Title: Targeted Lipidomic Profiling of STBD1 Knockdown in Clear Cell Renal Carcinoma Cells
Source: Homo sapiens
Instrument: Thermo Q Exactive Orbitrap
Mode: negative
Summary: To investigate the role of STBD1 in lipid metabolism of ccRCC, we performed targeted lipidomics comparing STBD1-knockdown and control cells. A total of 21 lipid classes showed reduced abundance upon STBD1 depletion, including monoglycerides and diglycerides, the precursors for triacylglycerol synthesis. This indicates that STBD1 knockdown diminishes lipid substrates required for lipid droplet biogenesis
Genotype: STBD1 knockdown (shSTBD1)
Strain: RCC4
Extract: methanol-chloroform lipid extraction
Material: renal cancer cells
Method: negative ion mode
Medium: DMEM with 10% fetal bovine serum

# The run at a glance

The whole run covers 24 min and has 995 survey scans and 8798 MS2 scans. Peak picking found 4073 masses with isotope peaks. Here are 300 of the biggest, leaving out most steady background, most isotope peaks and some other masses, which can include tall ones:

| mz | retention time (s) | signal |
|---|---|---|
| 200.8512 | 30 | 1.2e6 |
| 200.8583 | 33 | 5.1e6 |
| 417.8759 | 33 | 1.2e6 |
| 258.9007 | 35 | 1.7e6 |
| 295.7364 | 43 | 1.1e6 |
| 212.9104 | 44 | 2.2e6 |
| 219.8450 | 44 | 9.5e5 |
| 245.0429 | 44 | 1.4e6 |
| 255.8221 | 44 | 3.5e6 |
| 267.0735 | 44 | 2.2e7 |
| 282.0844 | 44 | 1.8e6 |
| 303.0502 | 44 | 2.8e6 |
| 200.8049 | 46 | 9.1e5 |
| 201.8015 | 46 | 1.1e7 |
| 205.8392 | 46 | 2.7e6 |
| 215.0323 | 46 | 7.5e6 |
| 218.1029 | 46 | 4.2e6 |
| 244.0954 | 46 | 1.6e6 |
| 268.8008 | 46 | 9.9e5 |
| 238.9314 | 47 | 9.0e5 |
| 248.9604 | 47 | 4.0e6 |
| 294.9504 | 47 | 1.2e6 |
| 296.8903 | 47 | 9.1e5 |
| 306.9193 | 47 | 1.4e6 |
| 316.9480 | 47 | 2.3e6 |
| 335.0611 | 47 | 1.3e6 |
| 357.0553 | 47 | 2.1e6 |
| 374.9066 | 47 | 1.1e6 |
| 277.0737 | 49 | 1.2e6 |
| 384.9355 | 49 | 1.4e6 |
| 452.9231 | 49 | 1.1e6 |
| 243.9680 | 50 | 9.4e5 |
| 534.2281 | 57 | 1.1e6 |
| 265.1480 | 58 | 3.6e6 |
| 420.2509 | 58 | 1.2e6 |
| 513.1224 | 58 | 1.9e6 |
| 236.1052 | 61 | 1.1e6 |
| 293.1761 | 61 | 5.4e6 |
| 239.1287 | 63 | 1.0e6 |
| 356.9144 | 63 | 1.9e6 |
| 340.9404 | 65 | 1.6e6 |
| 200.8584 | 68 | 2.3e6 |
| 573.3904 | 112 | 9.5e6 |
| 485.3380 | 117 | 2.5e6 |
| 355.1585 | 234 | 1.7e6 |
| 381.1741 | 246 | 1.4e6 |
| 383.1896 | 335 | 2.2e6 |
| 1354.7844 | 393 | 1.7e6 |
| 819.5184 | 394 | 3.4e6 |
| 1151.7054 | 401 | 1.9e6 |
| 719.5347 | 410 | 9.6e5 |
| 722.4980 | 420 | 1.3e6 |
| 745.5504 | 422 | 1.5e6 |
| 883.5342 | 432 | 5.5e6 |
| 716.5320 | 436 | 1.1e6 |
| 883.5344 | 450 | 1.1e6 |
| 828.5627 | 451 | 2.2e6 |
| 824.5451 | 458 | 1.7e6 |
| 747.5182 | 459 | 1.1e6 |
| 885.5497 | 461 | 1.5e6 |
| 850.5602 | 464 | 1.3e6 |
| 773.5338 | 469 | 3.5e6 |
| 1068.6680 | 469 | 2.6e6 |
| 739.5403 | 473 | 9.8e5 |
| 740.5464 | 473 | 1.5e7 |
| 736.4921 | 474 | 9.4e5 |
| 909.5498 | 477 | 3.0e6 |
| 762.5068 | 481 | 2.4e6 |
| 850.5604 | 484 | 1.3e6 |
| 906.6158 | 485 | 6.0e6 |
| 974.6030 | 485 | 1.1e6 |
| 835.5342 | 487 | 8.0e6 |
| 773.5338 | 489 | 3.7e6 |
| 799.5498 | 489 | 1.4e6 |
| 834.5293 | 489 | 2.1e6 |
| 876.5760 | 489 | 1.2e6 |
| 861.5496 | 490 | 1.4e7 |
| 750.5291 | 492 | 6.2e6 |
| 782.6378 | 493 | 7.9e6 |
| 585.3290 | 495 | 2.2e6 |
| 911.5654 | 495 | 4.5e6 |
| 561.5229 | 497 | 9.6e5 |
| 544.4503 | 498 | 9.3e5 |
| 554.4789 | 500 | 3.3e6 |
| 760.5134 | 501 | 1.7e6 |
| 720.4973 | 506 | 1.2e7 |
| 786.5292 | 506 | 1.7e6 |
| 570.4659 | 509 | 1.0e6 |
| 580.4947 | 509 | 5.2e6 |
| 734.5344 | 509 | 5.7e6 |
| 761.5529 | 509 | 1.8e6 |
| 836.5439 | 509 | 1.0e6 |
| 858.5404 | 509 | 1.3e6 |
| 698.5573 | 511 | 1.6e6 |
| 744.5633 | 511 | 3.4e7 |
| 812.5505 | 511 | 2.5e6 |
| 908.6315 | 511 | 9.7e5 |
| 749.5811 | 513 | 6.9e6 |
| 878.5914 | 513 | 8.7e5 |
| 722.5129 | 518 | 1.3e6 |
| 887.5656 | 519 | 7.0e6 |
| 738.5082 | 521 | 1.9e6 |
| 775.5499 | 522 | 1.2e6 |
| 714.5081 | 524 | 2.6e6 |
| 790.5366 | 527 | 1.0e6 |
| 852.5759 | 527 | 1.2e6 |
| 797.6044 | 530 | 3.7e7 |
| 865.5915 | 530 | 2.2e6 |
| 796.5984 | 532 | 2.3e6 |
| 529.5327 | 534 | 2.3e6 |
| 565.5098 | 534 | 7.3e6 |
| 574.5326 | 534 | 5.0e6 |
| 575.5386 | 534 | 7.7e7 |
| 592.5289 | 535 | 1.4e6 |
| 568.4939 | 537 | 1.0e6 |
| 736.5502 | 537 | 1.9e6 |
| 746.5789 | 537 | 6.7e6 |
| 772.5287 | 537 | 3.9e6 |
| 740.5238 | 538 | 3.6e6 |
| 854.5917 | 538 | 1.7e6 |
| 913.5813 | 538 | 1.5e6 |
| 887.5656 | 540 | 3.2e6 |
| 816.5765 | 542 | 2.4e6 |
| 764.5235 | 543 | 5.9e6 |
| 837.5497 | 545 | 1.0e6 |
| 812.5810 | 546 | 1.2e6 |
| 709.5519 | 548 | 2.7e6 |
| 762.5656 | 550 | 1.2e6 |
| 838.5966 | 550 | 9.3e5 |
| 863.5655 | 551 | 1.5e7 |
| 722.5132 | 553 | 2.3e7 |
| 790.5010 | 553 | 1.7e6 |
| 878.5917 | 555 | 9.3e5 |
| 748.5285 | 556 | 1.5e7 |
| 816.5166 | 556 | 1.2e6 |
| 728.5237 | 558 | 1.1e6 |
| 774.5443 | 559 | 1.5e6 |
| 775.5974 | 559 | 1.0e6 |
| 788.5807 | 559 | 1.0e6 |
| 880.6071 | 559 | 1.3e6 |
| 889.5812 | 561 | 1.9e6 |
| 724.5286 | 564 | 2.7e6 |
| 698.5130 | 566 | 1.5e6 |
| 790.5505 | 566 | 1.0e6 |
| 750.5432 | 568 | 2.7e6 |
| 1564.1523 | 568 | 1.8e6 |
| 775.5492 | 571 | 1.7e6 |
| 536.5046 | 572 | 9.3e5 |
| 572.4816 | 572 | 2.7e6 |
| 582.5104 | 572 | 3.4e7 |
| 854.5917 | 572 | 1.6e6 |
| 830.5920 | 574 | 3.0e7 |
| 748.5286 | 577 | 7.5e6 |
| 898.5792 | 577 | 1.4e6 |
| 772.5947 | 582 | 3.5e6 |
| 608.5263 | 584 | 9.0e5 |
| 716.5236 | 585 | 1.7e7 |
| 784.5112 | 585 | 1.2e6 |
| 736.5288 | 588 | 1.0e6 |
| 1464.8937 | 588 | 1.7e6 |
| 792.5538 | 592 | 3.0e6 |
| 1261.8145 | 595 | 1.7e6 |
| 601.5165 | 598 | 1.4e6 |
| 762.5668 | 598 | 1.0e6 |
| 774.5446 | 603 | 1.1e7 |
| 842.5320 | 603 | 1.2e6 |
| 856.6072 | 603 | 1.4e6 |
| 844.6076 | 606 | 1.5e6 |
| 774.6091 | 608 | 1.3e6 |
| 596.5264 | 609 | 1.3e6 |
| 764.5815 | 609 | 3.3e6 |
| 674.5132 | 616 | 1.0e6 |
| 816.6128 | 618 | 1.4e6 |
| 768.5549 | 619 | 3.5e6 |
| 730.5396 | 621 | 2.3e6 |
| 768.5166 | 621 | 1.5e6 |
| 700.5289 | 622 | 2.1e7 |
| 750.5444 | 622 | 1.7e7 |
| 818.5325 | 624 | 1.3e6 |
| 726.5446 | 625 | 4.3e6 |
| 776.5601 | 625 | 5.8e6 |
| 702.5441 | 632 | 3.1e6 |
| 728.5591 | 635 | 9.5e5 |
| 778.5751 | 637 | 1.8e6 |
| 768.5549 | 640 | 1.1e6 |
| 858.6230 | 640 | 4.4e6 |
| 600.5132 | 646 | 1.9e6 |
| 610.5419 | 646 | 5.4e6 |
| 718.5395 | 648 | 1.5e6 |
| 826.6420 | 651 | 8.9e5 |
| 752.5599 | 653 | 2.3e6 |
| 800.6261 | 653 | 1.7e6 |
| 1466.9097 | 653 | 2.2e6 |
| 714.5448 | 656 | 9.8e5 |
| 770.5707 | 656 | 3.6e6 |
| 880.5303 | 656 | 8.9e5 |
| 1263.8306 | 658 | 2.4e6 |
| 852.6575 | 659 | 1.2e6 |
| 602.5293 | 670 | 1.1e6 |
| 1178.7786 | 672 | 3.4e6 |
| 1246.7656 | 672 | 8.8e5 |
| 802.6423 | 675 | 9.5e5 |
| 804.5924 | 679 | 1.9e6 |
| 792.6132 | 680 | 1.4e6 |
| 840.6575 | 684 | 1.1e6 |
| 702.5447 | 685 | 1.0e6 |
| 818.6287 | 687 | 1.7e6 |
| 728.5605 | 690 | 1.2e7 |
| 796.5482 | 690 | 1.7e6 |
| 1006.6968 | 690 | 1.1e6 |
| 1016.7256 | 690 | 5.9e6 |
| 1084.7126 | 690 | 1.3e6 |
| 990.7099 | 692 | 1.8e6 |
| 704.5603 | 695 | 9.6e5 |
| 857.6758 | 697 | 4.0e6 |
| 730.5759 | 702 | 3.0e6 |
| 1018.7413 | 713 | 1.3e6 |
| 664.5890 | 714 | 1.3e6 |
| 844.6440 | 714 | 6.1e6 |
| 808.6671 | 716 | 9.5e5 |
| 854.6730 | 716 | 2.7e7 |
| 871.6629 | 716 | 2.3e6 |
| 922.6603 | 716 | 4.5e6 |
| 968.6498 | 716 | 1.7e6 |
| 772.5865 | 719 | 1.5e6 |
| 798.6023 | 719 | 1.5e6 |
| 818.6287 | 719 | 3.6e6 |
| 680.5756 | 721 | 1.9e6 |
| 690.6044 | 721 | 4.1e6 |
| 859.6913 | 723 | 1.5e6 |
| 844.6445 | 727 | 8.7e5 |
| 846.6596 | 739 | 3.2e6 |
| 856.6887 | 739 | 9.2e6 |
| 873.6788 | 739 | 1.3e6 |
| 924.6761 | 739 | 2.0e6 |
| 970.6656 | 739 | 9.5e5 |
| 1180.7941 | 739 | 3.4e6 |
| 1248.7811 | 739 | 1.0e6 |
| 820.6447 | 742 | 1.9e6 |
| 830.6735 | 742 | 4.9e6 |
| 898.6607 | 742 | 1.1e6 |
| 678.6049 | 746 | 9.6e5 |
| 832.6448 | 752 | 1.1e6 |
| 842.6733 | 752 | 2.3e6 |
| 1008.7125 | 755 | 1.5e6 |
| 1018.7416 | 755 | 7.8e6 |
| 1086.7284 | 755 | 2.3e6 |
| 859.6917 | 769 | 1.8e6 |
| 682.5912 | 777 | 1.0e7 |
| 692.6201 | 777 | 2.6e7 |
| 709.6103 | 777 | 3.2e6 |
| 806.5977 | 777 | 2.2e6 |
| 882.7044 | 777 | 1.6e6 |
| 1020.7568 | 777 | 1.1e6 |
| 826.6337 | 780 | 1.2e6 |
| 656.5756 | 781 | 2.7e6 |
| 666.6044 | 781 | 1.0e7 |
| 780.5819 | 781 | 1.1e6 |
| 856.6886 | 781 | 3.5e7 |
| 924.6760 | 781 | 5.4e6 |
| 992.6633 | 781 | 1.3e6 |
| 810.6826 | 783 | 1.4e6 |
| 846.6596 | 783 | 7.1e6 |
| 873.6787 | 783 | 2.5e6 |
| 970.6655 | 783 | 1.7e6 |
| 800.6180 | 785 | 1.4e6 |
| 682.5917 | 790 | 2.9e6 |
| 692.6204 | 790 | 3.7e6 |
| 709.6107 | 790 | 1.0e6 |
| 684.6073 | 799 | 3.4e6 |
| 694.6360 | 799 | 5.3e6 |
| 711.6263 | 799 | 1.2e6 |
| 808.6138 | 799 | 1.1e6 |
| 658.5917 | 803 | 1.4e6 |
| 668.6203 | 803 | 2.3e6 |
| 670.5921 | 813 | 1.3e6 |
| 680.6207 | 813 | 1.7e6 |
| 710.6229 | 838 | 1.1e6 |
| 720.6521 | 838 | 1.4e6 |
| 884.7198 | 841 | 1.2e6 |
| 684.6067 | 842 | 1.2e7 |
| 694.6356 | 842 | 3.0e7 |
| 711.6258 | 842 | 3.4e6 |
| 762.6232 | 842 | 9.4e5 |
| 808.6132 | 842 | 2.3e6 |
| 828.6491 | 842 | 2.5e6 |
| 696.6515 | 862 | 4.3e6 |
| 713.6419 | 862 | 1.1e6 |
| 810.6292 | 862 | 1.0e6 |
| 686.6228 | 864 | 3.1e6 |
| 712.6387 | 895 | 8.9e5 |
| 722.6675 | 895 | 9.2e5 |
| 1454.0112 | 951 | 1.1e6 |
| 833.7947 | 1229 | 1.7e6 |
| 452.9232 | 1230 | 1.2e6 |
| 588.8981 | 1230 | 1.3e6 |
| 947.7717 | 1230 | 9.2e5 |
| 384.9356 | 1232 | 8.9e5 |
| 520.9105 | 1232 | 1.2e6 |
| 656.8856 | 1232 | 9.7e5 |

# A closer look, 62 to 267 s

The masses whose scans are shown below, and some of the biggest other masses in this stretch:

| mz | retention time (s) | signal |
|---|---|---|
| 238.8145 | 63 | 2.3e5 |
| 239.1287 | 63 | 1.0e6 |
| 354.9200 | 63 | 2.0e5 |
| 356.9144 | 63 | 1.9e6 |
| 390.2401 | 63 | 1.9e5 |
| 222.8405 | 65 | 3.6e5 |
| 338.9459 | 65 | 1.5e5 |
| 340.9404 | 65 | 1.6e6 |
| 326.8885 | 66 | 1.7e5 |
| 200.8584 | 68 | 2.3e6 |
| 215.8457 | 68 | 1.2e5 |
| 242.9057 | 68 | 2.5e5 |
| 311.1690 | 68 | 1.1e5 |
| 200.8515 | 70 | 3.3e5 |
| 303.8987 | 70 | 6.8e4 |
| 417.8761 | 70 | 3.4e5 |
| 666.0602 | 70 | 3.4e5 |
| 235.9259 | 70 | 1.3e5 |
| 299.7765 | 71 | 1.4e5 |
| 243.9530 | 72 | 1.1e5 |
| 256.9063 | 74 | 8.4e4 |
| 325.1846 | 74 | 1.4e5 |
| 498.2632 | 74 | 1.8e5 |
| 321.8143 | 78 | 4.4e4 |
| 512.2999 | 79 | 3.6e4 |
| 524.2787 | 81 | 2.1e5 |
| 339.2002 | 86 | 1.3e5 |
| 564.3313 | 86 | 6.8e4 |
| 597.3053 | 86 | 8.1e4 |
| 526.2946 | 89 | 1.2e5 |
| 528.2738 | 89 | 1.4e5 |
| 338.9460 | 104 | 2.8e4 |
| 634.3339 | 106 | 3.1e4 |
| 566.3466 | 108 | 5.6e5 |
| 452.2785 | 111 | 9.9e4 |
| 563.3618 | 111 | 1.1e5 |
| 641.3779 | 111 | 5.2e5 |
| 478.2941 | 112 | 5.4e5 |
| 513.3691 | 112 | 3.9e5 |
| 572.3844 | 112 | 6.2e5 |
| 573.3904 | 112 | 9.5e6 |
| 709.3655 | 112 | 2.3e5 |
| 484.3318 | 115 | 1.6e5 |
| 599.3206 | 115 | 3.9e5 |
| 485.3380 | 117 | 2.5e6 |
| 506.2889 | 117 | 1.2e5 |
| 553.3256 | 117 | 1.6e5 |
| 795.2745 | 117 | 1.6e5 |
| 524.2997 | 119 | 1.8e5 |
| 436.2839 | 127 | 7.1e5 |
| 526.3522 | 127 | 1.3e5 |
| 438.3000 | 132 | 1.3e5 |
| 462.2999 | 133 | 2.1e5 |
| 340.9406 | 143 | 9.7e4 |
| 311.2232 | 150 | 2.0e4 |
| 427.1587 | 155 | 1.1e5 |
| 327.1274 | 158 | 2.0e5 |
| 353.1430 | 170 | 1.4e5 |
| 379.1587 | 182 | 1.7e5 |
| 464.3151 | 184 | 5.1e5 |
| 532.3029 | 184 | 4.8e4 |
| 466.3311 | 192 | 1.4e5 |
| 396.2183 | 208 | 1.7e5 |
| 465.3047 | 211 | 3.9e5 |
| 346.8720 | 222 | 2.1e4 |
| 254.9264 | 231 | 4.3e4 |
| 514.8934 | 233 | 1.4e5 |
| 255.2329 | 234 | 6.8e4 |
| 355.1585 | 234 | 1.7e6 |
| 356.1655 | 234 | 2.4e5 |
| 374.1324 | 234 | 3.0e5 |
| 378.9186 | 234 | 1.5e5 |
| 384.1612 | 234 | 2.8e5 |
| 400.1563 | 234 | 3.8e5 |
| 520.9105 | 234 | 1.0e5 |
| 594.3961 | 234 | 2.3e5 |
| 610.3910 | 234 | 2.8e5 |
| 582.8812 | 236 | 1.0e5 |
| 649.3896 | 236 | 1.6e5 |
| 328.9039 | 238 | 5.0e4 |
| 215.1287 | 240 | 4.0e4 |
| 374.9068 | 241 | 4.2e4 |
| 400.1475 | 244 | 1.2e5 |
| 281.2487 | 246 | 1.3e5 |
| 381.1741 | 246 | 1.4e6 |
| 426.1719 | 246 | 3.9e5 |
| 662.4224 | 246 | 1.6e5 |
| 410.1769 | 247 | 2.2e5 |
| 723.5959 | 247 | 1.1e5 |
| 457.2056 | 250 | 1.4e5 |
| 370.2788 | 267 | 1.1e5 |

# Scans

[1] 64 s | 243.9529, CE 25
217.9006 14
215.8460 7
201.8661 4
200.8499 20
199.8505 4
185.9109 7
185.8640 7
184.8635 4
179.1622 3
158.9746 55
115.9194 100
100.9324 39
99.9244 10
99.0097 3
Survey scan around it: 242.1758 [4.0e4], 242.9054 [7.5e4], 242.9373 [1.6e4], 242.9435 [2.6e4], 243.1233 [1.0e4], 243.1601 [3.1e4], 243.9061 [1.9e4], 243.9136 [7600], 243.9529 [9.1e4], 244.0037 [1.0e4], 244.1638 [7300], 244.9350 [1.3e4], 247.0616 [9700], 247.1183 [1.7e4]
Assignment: Reads as inorganic or metal-containing ion. Confidence 0.80.

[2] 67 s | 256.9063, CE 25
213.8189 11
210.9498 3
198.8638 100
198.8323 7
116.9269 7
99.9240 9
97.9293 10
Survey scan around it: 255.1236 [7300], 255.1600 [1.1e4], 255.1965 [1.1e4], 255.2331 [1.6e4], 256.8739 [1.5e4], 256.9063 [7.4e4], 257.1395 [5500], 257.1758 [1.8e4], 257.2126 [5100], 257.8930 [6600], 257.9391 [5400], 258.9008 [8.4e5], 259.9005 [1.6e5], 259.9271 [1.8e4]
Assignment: Reads as inorganic or metal-containing ion. This scan alone may not settle the call. Confidence 0.78.

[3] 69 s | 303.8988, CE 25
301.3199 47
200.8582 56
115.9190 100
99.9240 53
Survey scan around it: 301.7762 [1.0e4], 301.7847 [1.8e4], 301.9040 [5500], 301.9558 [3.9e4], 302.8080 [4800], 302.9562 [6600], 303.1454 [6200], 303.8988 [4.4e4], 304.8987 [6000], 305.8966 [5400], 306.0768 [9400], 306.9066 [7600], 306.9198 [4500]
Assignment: Reads as inorganic or metal-containing ion. Confidence 0.65.

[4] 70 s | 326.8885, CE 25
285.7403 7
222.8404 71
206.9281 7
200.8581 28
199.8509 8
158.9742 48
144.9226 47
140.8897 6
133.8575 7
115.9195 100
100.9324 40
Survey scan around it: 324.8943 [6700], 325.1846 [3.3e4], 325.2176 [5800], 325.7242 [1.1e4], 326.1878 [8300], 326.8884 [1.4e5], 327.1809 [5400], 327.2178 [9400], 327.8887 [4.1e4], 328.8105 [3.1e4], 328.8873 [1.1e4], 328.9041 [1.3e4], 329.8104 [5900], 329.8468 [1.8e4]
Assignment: Reads as inorganic or metal-containing ion. Confidence 0.80.

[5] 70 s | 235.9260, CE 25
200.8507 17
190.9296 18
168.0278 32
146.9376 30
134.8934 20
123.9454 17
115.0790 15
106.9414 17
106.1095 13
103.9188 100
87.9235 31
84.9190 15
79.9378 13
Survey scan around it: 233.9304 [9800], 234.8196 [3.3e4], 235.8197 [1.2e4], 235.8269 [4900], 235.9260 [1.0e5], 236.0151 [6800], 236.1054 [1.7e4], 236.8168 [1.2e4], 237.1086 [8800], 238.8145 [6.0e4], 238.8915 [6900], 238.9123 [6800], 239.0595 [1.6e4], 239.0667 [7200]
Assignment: Reads as inorganic or metal-containing ion. Confidence 0.80.

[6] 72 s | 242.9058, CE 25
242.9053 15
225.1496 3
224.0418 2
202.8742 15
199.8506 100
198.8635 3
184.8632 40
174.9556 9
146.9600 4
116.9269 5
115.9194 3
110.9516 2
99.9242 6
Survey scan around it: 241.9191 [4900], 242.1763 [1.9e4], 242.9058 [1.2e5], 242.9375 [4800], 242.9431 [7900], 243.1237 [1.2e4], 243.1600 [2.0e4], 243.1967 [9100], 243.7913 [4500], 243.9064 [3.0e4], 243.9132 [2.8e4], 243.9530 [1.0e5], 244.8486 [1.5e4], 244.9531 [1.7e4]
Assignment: Reads as inorganic or metal-containing ion. Confidence 0.80.

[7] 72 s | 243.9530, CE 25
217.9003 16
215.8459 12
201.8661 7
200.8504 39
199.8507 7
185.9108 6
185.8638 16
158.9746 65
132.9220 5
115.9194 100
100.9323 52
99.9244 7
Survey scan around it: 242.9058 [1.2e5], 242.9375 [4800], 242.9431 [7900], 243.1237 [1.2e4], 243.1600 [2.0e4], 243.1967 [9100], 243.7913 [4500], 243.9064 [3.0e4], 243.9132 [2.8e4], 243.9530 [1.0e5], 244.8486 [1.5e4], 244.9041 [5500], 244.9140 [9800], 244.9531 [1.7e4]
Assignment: Reads as inorganic or metal-containing ion. Confidence 0.80.

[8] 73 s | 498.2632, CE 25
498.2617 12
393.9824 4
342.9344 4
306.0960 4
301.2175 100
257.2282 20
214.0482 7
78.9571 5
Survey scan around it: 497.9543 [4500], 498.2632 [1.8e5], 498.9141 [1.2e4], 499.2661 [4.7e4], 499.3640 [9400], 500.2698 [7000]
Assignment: Fragments are those of a lysophosphatidylethanolamine. Mass fits LPE 20:5, C25H42NO7P, as [M-H]-. The chain is known only by its carbons and double bonds.
Peak assignments:
  498.2617 C25H41NO7P- precursor
  301.2175 C20H29O2- loss of C5H12NO5P
  257.2282 C19H29-
  214.0482 C5H13NO6P-

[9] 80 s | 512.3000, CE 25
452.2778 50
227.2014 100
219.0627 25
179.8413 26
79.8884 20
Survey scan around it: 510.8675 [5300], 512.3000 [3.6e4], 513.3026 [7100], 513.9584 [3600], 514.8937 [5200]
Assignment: lysophosphatidylcholine; LPC 14:0; C22H46NO7P; [M+HCOO]-. The spectrum gives chain length, not branching or attachment site.
Peak assignments:
  452.2778 C21H43NO7P- loss of C2H4O2
  227.2014 C14H27O2-

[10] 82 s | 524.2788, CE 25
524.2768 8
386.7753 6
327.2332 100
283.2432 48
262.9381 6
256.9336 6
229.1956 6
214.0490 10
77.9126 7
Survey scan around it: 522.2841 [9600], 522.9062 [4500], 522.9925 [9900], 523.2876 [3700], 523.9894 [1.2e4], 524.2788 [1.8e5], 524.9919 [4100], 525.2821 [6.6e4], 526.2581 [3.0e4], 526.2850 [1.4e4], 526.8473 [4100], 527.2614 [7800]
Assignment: Level 3: LPE 22:6 | C27H44NO7P | [M-H]-.
Peak assignments:
  524.2768 C27H43NO7P- precursor
  327.2332 C22H31O2- loss of C5H12NO5P
  283.2432 C21H31-
  229.1956 C17H25-
  214.0490 C5H13NO6P-

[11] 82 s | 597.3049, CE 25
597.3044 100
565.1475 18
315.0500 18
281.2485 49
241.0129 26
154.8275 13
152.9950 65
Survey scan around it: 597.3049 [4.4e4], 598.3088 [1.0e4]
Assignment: Lipid: LPI 18:1 (C27H51O12P, [M-H]-).
Peak assignments:
  597.3044 C27H50O12P- precursor
  281.2485 C18H33O2-
  152.9950 C3H6O5P-

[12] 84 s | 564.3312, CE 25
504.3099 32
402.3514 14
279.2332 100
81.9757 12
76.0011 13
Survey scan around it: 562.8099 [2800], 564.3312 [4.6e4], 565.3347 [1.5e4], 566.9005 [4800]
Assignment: LPC 18:2, C26H50NO7P, [M+HCOO]-; lysophosphatidylcholine by its class-specific fragments.
Peak assignments:
  504.3099 C25H47NO7P- loss of C2H4O2
  279.2332 C18H31O2-

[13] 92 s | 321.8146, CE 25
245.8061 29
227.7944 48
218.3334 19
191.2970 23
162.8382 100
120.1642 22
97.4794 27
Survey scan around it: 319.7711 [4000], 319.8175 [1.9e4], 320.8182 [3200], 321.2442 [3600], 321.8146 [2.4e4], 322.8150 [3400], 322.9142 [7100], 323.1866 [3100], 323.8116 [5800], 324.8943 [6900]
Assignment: Reads as inorganic or metal-containing ion. Confidence 0.80.

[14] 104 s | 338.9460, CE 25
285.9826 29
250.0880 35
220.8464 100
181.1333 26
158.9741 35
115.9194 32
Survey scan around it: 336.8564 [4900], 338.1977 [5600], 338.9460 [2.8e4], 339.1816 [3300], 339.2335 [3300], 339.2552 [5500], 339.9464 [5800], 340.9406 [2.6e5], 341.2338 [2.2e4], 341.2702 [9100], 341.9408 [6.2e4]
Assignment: Reads as inorganic or metal-containing ion. Confidence 0.80.

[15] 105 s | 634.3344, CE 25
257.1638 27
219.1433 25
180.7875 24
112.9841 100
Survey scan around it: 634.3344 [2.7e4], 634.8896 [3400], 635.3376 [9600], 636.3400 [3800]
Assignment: Ion formula probably C28H54NNaO11P-. This ion alone may not settle the call. Much of the strong signal is not assigned to this ion.

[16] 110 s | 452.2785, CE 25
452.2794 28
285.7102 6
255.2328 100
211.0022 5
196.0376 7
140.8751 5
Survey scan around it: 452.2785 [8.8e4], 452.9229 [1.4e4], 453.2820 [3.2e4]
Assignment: Fragments are those of a lysophosphatidylethanolamine. Mass fits LPE 16:0, C21H44NO7P, as [M-H]-.
Peak assignments:
  452.2794 C21H43NO7P- precursor
  255.2328 C16H31O2- loss of C5H12NO5P
  196.0376 C5H11NO5P-

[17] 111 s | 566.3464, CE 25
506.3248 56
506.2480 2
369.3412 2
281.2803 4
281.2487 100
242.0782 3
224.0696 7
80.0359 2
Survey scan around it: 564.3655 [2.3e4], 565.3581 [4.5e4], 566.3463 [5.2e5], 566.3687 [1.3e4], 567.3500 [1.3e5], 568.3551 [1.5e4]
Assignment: LPC 18:1, C26H52NO7P, [M+HCOO]-; lysophosphatidylcholine by its class-specific fragments. The chain is known only by its carbons and double bonds.
Peak assignments:
  506.3248 C25H49NO7P- loss of C2H4O2
  281.2487 C18H33O2-
  224.0696 C7H15NO5P-

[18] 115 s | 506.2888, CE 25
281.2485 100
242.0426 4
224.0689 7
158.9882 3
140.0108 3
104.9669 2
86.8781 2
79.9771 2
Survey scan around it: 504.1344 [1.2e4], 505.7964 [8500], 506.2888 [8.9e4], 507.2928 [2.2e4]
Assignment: C24H45NO8P-; most likely C24H46NO8P as [M-H]-. No structure assigned. Confidence 0.97. Class: Glycerophospholipids.
Peak assignments:
  281.2485 C18H33O2-
  242.0426 C6H13NO7P-
  224.0689 C7H15NO5P-
Possible structures for C24H46NO8P [M-H]- (probability):
  0.15 CCCCCCCCC=CCCCCCCCC(=O)OCC(COP(=O)(O)OCCN)OC=O (in silico)
  0.08 CCCCCCCCC=CCCCCCCCC(=O)OC(COC=O)COP(=O)(O)OCCN (in silico)
  0.77 not listed

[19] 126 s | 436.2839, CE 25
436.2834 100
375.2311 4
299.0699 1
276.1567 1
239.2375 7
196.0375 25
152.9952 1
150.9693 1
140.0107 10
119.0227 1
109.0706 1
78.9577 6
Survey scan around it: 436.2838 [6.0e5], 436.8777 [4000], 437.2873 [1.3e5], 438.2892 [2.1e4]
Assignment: Composition C21H43NO6P-; not identified further. Confidence 1.00.
Peak assignments:
  436.2834 C21H43NO6P- precursor
  375.2311 C19H36O5P- loss of C2H7NO
  239.2375 C16H31O- loss of C5H12NO5P
  196.0375 C5H11NO5P-

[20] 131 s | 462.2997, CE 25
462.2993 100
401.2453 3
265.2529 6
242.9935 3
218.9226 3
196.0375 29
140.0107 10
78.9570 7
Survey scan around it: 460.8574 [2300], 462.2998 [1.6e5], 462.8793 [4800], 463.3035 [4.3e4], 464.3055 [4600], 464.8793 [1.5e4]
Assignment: Composition C23H45NO6P-; not identified further. Confidence 0.99. Class: Glycerophospholipids.
Peak assignments:
  462.2993 C23H45NO6P- precursor
  401.2453 C21H38O5P- loss of C2H7NO
  265.2529 C18H33O- loss of C5H12NO5P
  196.0375 C5H11NO5P-

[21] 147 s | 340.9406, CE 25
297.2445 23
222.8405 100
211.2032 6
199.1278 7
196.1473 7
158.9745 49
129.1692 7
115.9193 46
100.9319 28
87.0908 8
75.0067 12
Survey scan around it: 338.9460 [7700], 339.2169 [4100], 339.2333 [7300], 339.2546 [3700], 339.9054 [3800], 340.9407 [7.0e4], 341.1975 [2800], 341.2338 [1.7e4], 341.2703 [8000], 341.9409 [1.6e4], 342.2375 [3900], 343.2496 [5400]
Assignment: Reads as inorganic or metal-containing ion. Confidence 0.80.

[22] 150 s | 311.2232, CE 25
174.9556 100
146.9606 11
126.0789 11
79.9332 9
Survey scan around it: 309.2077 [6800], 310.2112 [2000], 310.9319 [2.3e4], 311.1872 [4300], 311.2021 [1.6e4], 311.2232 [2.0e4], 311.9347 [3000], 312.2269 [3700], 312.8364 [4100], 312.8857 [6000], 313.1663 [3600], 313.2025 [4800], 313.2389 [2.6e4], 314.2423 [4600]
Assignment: Ion formula probably C18H31O4-. Much of the strong signal is not assigned to this ion. The spectrum may be mixed.

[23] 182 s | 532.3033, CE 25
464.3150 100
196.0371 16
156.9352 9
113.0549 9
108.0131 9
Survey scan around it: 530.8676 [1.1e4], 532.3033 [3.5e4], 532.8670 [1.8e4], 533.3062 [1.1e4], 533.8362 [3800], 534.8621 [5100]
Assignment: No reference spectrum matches. Candidate ion formulas, none certain: C26H47NO8P-, score 0.23.

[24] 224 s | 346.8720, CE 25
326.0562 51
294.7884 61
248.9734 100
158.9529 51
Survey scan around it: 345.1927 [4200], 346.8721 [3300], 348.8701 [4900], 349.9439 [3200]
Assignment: Reads as inorganic or metal-containing ion. Confidence 0.65.

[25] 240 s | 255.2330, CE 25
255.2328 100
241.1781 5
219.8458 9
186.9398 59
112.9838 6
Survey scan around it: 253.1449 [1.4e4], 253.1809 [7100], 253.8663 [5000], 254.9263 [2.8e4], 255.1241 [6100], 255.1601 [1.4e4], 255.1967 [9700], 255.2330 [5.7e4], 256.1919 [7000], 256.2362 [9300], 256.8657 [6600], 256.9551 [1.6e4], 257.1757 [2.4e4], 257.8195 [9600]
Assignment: Ion formula probably C16H31O2-. The spectrum may be mixed.

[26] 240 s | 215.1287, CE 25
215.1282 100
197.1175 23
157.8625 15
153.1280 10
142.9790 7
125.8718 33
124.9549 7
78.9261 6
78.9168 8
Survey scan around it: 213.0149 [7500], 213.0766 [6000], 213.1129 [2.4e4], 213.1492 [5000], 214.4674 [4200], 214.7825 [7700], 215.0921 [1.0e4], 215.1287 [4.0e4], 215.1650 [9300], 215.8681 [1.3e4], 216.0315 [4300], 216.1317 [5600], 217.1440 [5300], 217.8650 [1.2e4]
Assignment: C11H19O4-; most likely C11H20O4 as [M-H]-. No structure assigned.

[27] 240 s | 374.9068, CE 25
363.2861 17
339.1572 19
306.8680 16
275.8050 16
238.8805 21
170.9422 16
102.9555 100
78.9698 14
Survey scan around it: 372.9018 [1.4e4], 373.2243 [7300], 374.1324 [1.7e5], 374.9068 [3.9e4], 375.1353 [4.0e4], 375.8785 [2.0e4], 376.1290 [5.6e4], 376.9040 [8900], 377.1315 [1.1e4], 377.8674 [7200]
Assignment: Reads as inorganic or metal-containing ion. This scan alone may not settle the call. Confidence 0.78. The spectrum may be mixed.

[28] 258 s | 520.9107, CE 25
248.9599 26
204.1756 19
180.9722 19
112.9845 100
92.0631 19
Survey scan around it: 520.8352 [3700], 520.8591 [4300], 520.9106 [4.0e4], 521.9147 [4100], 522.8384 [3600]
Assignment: Reads as inorganic or metal-containing ion. Confidence 0.65.

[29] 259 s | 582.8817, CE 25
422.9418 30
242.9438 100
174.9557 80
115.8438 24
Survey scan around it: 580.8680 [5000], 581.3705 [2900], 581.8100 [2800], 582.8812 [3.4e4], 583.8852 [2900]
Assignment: Reads as inorganic or metal-containing ion. Confidence 0.65.

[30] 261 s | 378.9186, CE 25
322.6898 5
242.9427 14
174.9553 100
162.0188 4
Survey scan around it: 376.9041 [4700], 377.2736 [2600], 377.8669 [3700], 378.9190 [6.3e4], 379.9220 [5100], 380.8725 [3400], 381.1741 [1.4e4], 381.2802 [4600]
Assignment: Reads as inorganic or metal-containing ion. Confidence 0.65.

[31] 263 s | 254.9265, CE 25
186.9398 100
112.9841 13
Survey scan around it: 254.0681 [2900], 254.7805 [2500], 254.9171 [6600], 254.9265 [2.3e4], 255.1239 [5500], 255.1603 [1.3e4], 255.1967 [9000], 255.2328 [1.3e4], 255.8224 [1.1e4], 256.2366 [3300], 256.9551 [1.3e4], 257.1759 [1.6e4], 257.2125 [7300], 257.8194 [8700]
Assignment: Reads as inorganic or metal-containing ion. This scan alone may not settle the call. Confidence 0.78. The spectrum may be mixed.

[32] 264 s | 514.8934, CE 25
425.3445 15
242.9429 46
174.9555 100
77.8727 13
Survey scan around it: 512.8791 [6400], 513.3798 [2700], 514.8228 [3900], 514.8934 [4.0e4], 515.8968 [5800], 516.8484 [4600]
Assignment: Reads as inorganic or metal-containing ion. Confidence 0.65.

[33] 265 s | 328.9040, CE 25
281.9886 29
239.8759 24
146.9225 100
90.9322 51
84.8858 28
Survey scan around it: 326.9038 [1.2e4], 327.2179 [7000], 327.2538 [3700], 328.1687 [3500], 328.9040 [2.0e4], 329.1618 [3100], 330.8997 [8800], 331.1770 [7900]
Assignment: Reads as inorganic or metal-containing ion. Confidence 0.65.

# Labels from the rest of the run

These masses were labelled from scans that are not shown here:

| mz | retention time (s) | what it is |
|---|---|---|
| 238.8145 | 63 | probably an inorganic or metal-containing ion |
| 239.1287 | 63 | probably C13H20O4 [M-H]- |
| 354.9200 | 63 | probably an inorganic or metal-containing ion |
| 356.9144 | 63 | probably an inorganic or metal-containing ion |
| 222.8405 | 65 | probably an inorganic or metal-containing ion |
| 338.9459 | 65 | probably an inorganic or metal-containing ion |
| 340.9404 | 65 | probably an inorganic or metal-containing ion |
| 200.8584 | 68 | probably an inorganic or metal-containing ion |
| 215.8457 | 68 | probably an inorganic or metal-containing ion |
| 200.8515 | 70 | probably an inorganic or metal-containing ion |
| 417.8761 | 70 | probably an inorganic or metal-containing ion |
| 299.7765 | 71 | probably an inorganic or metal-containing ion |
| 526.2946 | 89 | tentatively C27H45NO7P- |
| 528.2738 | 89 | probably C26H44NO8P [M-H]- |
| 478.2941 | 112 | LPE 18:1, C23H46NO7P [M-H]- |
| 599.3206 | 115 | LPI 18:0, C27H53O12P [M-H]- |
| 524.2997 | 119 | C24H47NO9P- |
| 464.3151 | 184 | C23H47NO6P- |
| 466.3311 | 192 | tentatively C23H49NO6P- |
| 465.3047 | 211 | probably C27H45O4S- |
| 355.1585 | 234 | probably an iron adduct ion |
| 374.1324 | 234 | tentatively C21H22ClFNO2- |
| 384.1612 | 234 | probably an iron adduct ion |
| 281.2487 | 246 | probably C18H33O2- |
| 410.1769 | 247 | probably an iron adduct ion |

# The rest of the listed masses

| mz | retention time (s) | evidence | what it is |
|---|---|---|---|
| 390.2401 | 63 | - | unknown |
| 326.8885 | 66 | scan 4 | probably an inorganic or metal-containing ion |
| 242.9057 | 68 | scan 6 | probably an inorganic or metal-containing ion |
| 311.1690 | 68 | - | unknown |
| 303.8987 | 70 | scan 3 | probably an inorganic or metal-containing ion |
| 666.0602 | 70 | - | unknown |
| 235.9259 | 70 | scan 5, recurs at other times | probably an inorganic or metal-containing ion (perhaps background, or a peak's tail) |
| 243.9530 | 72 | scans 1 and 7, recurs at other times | probably an inorganic or metal-containing ion (perhaps background, or a peak's tail) |
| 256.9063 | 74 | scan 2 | probably an inorganic or metal-containing ion |
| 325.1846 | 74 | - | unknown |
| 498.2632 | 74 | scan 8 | LPE 20:5, C25H42NO7P [M-H]- |
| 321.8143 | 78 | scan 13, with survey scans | probably an isotope peak of 319.8174 |
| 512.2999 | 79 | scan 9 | LPC 14:0, C22H46NO7P [M+HCOO]- |
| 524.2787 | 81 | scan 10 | LPE 22:6, C27H44NO7P [M-H]- |
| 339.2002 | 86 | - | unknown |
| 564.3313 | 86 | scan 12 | LPC 18:2, C26H50NO7P [M+HCOO]- |
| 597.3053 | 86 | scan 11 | LPI 18:1, C27H51O12P [M-H]- |
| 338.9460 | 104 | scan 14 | probably an inorganic or metal-containing ion |
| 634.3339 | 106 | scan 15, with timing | probably [M+HCOO+HCOONa]- of the molecule that gives 566.3466 (LPC 18:1) |
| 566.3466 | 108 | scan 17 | LPC 18:1, C26H52NO7P [M+HCOO]- |
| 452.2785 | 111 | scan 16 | LPE 16:0, C21H44NO7P [M-H]- |
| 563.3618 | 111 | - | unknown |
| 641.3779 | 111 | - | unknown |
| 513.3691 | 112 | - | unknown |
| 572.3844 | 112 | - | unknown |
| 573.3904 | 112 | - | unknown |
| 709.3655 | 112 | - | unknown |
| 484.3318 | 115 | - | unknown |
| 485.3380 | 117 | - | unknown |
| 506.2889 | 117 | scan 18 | probably C24H46NO8P [M-H]- |
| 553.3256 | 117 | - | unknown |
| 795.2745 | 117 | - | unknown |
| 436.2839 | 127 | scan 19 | C21H43NO6P- |
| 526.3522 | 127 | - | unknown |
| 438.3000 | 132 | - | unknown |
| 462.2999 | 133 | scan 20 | C23H45NO6P- |
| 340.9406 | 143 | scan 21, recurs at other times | probably an inorganic or metal-containing ion (perhaps background, or a peak's tail) |
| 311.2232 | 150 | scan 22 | tentatively C18H31O4- (the spectrum may be mixed) |
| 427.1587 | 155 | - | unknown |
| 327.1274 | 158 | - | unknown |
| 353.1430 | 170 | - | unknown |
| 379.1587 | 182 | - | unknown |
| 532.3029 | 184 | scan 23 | unknown |
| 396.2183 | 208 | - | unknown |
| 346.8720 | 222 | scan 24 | probably an inorganic or metal-containing ion |
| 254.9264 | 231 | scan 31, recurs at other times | probably an inorganic or metal-containing ion (perhaps background, or a peak's tail) |
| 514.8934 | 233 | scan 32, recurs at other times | probably an inorganic or metal-containing ion (perhaps background, or a peak's tail) |
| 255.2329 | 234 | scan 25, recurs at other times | tentatively C16H31O2- (the spectrum may be mixed) (perhaps background, or a peak's tail) |
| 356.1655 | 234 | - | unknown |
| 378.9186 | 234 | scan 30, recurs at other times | probably an inorganic or metal-containing ion (perhaps background, or a peak's tail) |
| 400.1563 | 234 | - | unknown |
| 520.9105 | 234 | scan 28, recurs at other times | probably an inorganic or metal-containing ion (perhaps background, or a peak's tail) |
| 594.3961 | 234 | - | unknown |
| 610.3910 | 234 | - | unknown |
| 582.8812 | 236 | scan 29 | probably an inorganic or metal-containing ion |
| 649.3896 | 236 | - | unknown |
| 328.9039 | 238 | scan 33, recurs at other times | probably an inorganic or metal-containing ion (perhaps background, or a peak's tail) |
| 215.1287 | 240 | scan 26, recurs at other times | probably C11H20O4 [M-H]- (perhaps background, or a peak's tail) |
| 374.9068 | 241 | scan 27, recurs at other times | probably an inorganic or metal-containing ion (perhaps background, or a peak's tail) |
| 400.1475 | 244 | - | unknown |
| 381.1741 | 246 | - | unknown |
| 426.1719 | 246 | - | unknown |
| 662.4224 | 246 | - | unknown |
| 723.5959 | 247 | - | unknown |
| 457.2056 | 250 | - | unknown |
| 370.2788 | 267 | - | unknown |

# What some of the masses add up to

- At 108 s, 2 masses probably come from one molecule, LPC 18:1 (C26H52NO7P): 566.3466 [M+HCOO]- and 634.3339 [M+HCOO+HCOONa]-.